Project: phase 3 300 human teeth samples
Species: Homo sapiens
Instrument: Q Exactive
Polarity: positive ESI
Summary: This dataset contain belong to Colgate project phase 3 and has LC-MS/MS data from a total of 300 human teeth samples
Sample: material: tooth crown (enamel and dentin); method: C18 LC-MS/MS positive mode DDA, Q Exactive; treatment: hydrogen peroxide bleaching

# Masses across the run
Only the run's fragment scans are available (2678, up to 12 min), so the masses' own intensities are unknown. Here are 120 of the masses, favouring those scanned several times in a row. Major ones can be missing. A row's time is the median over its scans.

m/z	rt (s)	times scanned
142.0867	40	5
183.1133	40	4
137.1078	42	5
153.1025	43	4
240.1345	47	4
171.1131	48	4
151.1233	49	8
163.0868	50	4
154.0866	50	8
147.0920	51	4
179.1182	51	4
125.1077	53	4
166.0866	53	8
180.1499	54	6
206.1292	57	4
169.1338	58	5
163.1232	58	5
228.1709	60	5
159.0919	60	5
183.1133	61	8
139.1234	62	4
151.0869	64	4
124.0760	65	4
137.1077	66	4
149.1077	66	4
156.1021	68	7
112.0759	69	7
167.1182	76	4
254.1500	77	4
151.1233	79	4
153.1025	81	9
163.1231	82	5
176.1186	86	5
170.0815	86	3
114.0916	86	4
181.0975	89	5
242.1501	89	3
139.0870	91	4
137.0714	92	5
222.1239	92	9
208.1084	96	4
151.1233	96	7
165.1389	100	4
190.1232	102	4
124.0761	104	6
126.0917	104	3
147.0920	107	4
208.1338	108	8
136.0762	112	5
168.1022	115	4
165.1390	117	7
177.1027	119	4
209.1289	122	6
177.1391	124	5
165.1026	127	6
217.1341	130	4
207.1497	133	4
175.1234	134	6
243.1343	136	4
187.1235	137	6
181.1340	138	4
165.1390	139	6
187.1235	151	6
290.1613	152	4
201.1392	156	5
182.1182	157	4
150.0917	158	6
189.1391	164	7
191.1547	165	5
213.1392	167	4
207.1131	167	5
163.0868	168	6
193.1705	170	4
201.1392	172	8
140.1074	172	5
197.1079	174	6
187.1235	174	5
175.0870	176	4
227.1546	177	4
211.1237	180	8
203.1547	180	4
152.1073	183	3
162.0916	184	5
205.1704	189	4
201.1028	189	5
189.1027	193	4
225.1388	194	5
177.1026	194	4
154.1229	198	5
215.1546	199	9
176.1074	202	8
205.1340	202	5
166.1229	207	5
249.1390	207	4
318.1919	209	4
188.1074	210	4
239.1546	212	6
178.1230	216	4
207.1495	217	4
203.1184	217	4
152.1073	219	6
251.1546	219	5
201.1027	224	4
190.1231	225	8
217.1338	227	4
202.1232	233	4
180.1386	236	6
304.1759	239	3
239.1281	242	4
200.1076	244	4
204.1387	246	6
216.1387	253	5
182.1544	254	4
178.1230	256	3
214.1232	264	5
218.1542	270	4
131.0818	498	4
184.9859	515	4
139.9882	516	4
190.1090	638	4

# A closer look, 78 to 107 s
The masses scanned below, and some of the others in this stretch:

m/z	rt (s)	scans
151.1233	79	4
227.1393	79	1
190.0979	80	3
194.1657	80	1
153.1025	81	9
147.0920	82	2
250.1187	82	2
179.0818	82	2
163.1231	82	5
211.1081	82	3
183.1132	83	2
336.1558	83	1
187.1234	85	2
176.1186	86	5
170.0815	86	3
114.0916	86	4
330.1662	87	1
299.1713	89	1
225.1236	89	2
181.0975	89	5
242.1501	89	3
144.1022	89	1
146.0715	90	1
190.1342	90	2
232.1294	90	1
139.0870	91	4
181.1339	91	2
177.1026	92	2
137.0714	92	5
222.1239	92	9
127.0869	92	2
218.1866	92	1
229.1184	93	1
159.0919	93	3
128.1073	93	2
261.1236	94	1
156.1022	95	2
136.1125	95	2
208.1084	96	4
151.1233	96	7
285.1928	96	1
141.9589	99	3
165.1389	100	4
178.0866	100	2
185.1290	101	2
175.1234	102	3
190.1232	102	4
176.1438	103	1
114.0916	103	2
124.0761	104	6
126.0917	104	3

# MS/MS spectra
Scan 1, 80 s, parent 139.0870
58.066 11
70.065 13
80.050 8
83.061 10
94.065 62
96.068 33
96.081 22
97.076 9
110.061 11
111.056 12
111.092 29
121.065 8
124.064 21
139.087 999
Ion formula C7H11N2O+; adduct and structure open. (p = 1.00).
Annotated peaks:
139.087 C7H11N2O+ (precursor)
124.064 C6H8N2O+•
111.092 C6H11N2+
111.056 C5H7N2O+
110.061 C6H8NO+
97.076 C5H9N2+
96.081 C6H10N+
94.065 C6H8N+
83.061 C4H7N2+
80.050 C5H6N+
70.065 C4H8N+
58.066 C3H8N+

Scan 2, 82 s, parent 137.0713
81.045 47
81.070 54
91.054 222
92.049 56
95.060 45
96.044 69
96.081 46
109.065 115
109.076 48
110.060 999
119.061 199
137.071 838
Ion formula C7H9N2O+; adduct and structure open. (p = 1.00).
Annotated peaks:
137.071 C7H9N2O+ (precursor)
119.061 C7H7N2+
110.060 C6H8NO+
109.076 C6H9N2+
96.044 C5H6NO+
95.060 C5H7N2+
92.049 C6H6N+
81.070 C6H9+
81.045 C4H5N2+

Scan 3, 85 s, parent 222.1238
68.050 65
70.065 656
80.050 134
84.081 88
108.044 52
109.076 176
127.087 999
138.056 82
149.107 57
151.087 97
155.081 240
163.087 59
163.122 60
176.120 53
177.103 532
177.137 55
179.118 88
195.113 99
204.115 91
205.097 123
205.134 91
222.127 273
Ion formula C11H16N3O2+; adduct and structure open. (p = 0.97).
Annotated peaks:
205.097 C11H13N2O2+
204.115 C11H14N3O+
195.113 C10H15N2O2+
179.118 C10H15N2O+
177.103 C10H13N2O+
176.120 C10H14N3+
163.122 C10H15N2+
163.087 C9H11N2O+
155.081 C7H11N2O2+
151.087 C8H11N2O+
149.107 C9H13N2+
138.056 C7H8NO2+
127.087 C6H11N2O+
109.076 C6H9N2+
108.044 C6H6NO+
84.081 C5H10N+
80.050 C5H6N+
70.065 C4H8N+
68.050 C4H6N+

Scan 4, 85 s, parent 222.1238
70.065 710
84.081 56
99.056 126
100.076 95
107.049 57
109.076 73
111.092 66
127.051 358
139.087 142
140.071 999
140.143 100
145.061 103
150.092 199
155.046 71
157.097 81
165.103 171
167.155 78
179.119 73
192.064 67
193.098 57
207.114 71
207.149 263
Best ion formula, uncertain: C11H16N3O2+. (p = 0.88).
Annotated peaks:
193.098 C10H13N2O2+
179.119 C10H15N2O+
165.103 C9H13N2O+
157.097 C7H13N2O2+
150.092 C9H12NO+
140.071 C7H10NO2+
139.087 C7H11N2O+
127.051 C5H7N2O2+
111.092 C6H11N2+
109.076 C6H9N2+
107.049 C7H7O+
100.076 C5H10NO+
99.056 C4H7N2O+
84.081 C5H10N+
70.065 C4H8N+

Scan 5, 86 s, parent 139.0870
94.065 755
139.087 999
Ion formula C7H11N2O+; adduct and structure open. (p = 1.00).
Annotated peaks:
139.087 C7H11N2O+ (precursor)
94.065 C6H8N+

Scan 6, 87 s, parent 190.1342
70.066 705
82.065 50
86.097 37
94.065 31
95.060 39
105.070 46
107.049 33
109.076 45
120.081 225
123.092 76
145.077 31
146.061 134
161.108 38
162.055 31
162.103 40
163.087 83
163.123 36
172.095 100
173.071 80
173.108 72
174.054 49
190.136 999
Best ion formula, uncertain: C11H16N3+. (p = 0.80).
Annotated peaks:
190.136 C11H16N3+ (precursor)
173.108 C11H13N2+
163.123 C10H15N2+
162.103 C9H12N3+
161.108 C10H13N2+
145.077 C9H9N2+
123.092 C7H11N2+
120.081 C8H10N+
109.076 C6H9N2+
105.070 C8H9+
95.060 C5H7N2+
94.065 C6H8N+
86.097 C5H12N+
82.065 C5H8N+
70.066 C4H8N+

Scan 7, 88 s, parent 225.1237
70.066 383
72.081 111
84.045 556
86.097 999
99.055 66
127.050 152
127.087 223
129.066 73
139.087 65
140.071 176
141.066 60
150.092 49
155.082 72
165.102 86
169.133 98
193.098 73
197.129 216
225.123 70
Ion formula C11H17N2O3+; adduct and structure open. (p = 0.99).
Annotated peaks:
225.123 C11H17N2O3+ (precursor)
197.129 C10H17N2O2+
193.098 C10H13N2O2+
169.133 C9H17N2O+
165.102 C9H13N2O+
155.082 C7H11N2O2+
150.092 C9H12NO+
141.066 C6H9N2O2+
140.071 C7H10NO2+
139.087 C7H11N2O+
129.066 C5H9N2O2+
127.087 C6H11N2O+
127.050 C5H7N2O2+
99.055 C4H7N2O+
86.097 C5H12N+
84.045 C4H6NO+
72.081 C4H10N+
70.066 C4H8N+

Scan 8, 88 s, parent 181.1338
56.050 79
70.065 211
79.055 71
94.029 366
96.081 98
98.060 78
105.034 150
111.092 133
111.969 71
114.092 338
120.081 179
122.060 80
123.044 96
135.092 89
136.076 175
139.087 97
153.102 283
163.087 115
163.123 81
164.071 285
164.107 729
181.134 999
Likely formula C10H16N2O ([M+H]+, ion C10H17N2O+). (p = 0.72).
Annotated peaks:
181.134 C10H17N2O+ (precursor)
164.107 C10H14NO+
163.123 C10H15N2+
153.102 C8H13N2O+
139.087 C7H11N2O+
136.076 C8H10NO+
135.092 C8H11N2+
122.060 C7H8NO+
120.081 C8H10N+
114.092 C6H12NO+
111.092 C6H11N2+
98.060 C5H8NO+
96.081 C6H10N+
94.029 C5H4NO+
79.055 C6H7+
70.065 C4H8N+
56.050 C3H6N+

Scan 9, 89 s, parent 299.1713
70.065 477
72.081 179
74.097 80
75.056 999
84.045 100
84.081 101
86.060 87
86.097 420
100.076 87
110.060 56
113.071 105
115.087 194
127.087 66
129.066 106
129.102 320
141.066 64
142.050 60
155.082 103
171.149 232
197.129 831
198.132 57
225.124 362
Likely formula C13H22N4O4 ([M+H]+, ion C13H23N4O4+). (p = 0.82).
Annotated peaks:
225.124 C11H17N2O3+
197.129 C10H17N2O2+
171.149 C9H19N2O+
155.082 C7H11N2O2+
142.050 C6H8NO3+
141.066 C6H9N2O2+
129.102 C6H13N2O+
129.066 C5H9N2O2+
127.087 C6H11N2O+
115.087 C5H11N2O+
113.071 C5H9N2O+
110.060 C6H8NO+
100.076 C5H10NO+
86.097 C5H12N+
86.060 C4H8NO+
84.081 C5H10N+
84.045 C4H6NO+
75.056 C2H7N2O+
74.097 C4H12N+
72.081 C4H10N+
70.065 C4H8N+

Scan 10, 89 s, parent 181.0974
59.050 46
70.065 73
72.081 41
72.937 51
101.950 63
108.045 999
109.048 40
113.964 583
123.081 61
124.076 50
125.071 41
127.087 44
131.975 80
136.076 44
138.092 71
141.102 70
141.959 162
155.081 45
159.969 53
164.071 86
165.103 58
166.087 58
Ion formula C9H13N2O2+; adduct and structure open. A better scan would help confirm this. (p = 0.97).
Annotated peaks:
164.071 C9H10NO2+
155.081 C7H11N2O2+
138.092 C8H12NO+
136.076 C8H10NO+
127.087 C6H11N2O+
125.071 C6H9N2O+
124.076 C7H10NO+
123.081 C8H11O+
108.045 C6H6NO+
72.081 C4H10N+
70.065 C4H8N+
59.050 C3H7O+

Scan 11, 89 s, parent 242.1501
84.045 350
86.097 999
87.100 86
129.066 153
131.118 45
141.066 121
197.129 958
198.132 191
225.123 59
Tentatively CC(C)CC1NC(=O)C(CCC(N)=O)NC1=O or a related isomer (C11H19N3O3, [M+H]+). (p = 0.51).
Annotated peaks:
225.123 C11H17N2O3+
197.129 C10H17N2O2+
141.066 C6H9N2O2+
131.118 C6H15N2O+
129.066 C5H9N2O2+
86.097 C5H12N+
84.045 C4H6NO+

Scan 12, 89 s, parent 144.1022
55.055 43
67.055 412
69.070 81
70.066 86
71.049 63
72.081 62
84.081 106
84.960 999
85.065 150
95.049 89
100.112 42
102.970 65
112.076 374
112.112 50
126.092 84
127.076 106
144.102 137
Best ion formula, uncertain: C7H14NO2+. (p = 0.81).
Annotated peaks:
144.102 C7H14NO2+ (precursor)
127.076 C7H11O2+
126.092 C7H12NO+
112.076 C6H10NO+
100.112 C6H14N+
95.049 C6H7O+
85.065 C5H9O+
84.081 C5H10N+
72.081 C4H10N+
71.049 C4H7O+
70.066 C4H8N+
69.070 C5H9+
67.055 C5H7+
55.055 C4H7+

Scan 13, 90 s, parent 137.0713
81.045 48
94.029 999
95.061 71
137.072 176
Ion formula C7H9N2O+; adduct and structure open. (p = 0.98).
Annotated peaks:
137.072 C7H9N2O+ (precursor)
95.061 C5H7N2+
94.029 C5H4NO+
81.045 C4H5N2+

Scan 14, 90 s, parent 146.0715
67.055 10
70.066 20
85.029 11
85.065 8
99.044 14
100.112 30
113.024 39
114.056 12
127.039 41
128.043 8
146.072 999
Small ions: 85.065 C5H9O+, 67.055 C5H7+. Formula: undetermined. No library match.

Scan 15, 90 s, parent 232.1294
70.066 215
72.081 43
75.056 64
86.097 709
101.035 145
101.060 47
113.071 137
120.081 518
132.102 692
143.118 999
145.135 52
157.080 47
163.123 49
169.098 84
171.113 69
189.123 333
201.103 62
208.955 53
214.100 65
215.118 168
Likely formula C9H17N3O4 ([M+H]+, ion C9H18N3O4+). (p = 1.00). Likely class: Carboxylic acids and derivatives.
Structure candidates for C9H17N3O4 [M+H]+, most likely first:
CC(C)CC(NC(=O)CNC(N)=O)C(=O)O (in silico), p=9%
CCC(C)C(NC(=O)CNC(N)=O)C(=O)O (in silico), p=3%
something else, p=88%
Annotated peaks:
189.123 C8H17N2O3+
171.113 C8H15N2O2+
169.098 C8H13N2O2+
145.135 C7H17N2O+
143.118 C7H15N2O+
132.102 C6H14NO2+
120.081 C8H10N+
113.071 C5H9N2O+
101.060 C5H9O2+
101.035 C3H5N2O2+
86.097 C5H12N+
75.056 C2H7N2O+
72.081 C4H10N+
70.066 C4H8N+

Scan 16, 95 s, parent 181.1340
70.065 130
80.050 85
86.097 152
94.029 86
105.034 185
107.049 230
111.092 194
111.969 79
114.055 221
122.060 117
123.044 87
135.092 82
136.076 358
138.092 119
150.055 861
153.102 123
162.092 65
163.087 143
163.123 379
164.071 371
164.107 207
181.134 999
Best ion formula, uncertain: C10H17N2O+. (p = 0.89).
Annotated peaks:
181.134 C10H17N2O+ (precursor)
164.107 C10H14NO+
163.123 C10H15N2+
153.102 C8H13N2O+
138.092 C8H12NO+
136.076 C8H10NO+
135.092 C8H11N2+
122.060 C7H8NO+
111.092 C6H11N2+
107.049 C7H7O+
94.029 C5H4NO+
86.097 C5H12N+
80.050 C5H6N+
70.065 C4H8N+

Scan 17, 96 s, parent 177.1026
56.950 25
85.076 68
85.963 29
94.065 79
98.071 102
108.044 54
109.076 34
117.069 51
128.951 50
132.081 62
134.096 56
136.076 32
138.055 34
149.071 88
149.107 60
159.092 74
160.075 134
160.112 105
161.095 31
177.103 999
Likely formula C10H12N2O ([M+H]+, ion C10H13N2O+). (p = 0.71).
Structure candidates for C10H12N2O [M+H]+, most likely first:
4-methyl-1-phenylpyrazolidin-3-one, CC1CN(c2ccccc2)NC1=O, p=17%
something else, p=83%
Annotated peaks:
177.103 C10H13N2O+ (precursor)
160.075 C10H10NO+
159.092 C10H11N2+
149.107 C9H13N2+
149.071 C8H9N2O+
136.076 C8H10NO+
134.096 C9H12N+
132.081 C9H10N+
117.069 C9H9+
109.076 C6H9N2+
108.044 C6H6NO+
94.065 C6H8N+
85.076 C4H9N2+

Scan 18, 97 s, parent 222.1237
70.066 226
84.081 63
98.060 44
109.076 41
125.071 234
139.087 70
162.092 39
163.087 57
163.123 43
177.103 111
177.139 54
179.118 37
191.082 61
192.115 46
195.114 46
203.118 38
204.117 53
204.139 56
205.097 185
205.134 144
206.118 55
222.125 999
Likely formula C11H15N3O2 ([M+H]+, ion C11H16N3O2+). (p = 0.88).
Annotated peaks:
222.125 C11H16N3O2+ (precursor)
205.097 C11H13N2O2+
195.114 C10H15N2O2+
191.082 C10H11N2O2+
179.118 C10H15N2O+
177.103 C10H13N2O+
163.123 C10H15N2+
163.087 C9H11N2O+
162.092 C10H12NO+
139.087 C7H11N2O+
125.071 C6H9N2O+
109.076 C6H9N2+
98.060 C5H8NO+
84.081 C5H10N+
70.066 C4H8N+

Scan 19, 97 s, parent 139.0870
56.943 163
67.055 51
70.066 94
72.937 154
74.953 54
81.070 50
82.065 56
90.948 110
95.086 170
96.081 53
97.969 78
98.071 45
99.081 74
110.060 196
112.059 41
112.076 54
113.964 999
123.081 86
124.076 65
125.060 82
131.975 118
Best ion formula, uncertain: C7H11N2O+. A better scan would help confirm this. Much of the strong signal is not assigned to this ion.

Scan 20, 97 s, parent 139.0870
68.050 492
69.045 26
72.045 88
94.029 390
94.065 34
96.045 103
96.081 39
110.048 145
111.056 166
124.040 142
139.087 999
Best ion formula, uncertain: C7H11N2O+. (p = 0.88).
Annotated peaks:
139.087 C7H11N2O+ (precursor)
111.056 C5H7N2O+
110.048 C5H6N2O+•
96.081 C6H10N+
96.045 C5H6NO+
94.065 C6H8N+
94.029 C5H4NO+
72.045 C3H6NO+
69.045 C3H5N2+
68.050 C4H6N+

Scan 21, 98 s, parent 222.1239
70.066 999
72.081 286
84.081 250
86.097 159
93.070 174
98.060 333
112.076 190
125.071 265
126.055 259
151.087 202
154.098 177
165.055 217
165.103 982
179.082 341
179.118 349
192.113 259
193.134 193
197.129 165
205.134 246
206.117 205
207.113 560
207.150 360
Best ion formula, uncertain: C11H16N3O2+. (p = 0.66).
Annotated peaks:
192.113 C10H14N3O+
179.118 C10H15N2O+
179.082 C9H11N2O2+
165.103 C9H13N2O+
154.098 C7H12N3O+
151.087 C8H11N2O+
126.055 C6H8NO2+
125.071 C6H9N2O+
112.076 C6H10NO+
98.060 C5H8NO+
93.070 C7H9+
86.097 C5H12N+
84.081 C5H10N+
72.081 C4H10N+
70.066 C4H8N+

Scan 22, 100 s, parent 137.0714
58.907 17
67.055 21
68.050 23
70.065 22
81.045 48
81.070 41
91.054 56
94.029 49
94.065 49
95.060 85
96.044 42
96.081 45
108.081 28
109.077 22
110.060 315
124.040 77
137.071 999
Ion formula C7H9N2O+; adduct and structure open. (p = 0.98).
Annotated peaks:
137.071 C7H9N2O+ (precursor)
110.060 C6H8NO+
109.077 C6H9N2+
96.044 C5H6NO+
95.060 C5H7N2+
94.065 C6H8N+
94.029 C5H4NO+
81.070 C6H9+
81.045 C4H5N2+
70.065 C4H8N+
68.050 C4H6N+
67.055 C5H7+

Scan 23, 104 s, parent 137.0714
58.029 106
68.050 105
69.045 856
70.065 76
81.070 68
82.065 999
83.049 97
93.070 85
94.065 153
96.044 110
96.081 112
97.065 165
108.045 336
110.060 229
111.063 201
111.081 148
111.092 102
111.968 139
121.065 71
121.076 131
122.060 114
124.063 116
Ion formula C7H9N2O+; adduct and structure open. (p = 0.93).
Annotated peaks:
124.063 C6H8N2O+•
110.060 C6H8NO+
108.045 C6H6NO+
97.065 C6H9O+
96.044 C5H6NO+
94.065 C6H8N+
83.049 C5H7O+
82.065 C5H8N+
81.070 C6H9+
70.065 C4H8N+
69.045 C3H5N2+
68.050 C4H6N+
58.029 C2H4NO+

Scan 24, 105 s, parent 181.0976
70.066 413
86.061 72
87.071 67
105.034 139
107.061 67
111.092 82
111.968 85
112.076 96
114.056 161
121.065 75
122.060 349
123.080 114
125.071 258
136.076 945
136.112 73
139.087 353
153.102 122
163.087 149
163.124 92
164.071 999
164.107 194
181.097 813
Ion formula C9H13N2O2+; adduct and structure open. (p = 1.00).
Annotated peaks:
181.097 C9H13N2O2+ (precursor)
164.071 C9H10NO2+
163.087 C9H11N2O+
153.102 C8H13N2O+
139.087 C7H11N2O+
136.076 C8H10NO+
125.071 C6H9N2O+
123.080 C8H11O+
122.060 C7H8NO+
121.065 C8H9O+
114.056 C5H8NO2+
112.076 C6H10NO+
111.092 C6H11N2+
107.061 C6H7N2+
105.034 C7H5O+
86.061 C4H8NO+
70.066 C4H8N+

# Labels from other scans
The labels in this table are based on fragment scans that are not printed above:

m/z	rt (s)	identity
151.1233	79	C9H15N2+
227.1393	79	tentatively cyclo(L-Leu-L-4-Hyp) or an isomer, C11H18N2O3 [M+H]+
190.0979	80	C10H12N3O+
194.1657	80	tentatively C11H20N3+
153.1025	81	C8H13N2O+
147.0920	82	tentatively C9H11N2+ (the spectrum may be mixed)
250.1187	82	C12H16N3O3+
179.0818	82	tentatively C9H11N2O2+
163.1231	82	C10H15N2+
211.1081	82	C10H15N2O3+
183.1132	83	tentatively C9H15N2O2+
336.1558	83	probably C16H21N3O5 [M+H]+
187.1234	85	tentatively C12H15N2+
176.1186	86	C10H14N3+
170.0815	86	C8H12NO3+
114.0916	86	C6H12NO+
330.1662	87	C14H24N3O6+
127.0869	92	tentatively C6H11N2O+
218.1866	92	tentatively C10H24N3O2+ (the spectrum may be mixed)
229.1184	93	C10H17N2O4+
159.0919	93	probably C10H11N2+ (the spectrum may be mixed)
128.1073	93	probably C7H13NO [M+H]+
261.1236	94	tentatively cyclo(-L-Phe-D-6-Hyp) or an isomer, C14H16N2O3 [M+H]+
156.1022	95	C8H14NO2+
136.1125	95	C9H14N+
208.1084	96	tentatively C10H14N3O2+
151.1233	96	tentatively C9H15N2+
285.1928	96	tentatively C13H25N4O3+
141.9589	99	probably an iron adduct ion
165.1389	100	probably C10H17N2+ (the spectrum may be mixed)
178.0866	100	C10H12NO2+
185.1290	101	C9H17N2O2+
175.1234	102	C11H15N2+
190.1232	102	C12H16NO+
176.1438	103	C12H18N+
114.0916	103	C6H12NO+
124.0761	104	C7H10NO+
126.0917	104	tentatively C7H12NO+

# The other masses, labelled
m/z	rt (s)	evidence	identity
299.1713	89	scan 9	probably C13H22N4O4 [M+H]+
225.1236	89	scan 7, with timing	probably [M+H-NH3]+ of the molecule that gives 242.1501 (tentatively CC(C)CC1NC(=O)C(CCC(N)=O)NC1=O or an isomer)
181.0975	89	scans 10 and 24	probably C9H13N2O2+
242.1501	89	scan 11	tentatively CC(C)CC1NC(=O)C(CCC(N)=O)NC1=O or an isomer, C11H19N3O3 [M+H]+
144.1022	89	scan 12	tentatively C7H14NO2+
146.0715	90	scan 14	unlabelled
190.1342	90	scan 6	tentatively C11H16N3+
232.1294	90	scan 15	probably C9H17N3O4 [M+H]+
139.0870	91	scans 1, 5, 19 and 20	C7H11N2O+
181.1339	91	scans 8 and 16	probably C10H16N2O [M+H]+
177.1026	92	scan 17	probably C10H12N2O [M+H]+
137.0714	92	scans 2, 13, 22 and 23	C7H9N2O+
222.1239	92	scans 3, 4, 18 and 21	probably C11H15N3O2 [M+H]+

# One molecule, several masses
- At 89 s, 2 masses probably come from one molecule, tentatively CC(C)CC1NC(=O)C(CCC(N)=O)NC1=O or an isomer (C11H19N3O3): 242.1501 [M+H]+ and 225.1236 [M+H-NH3]+.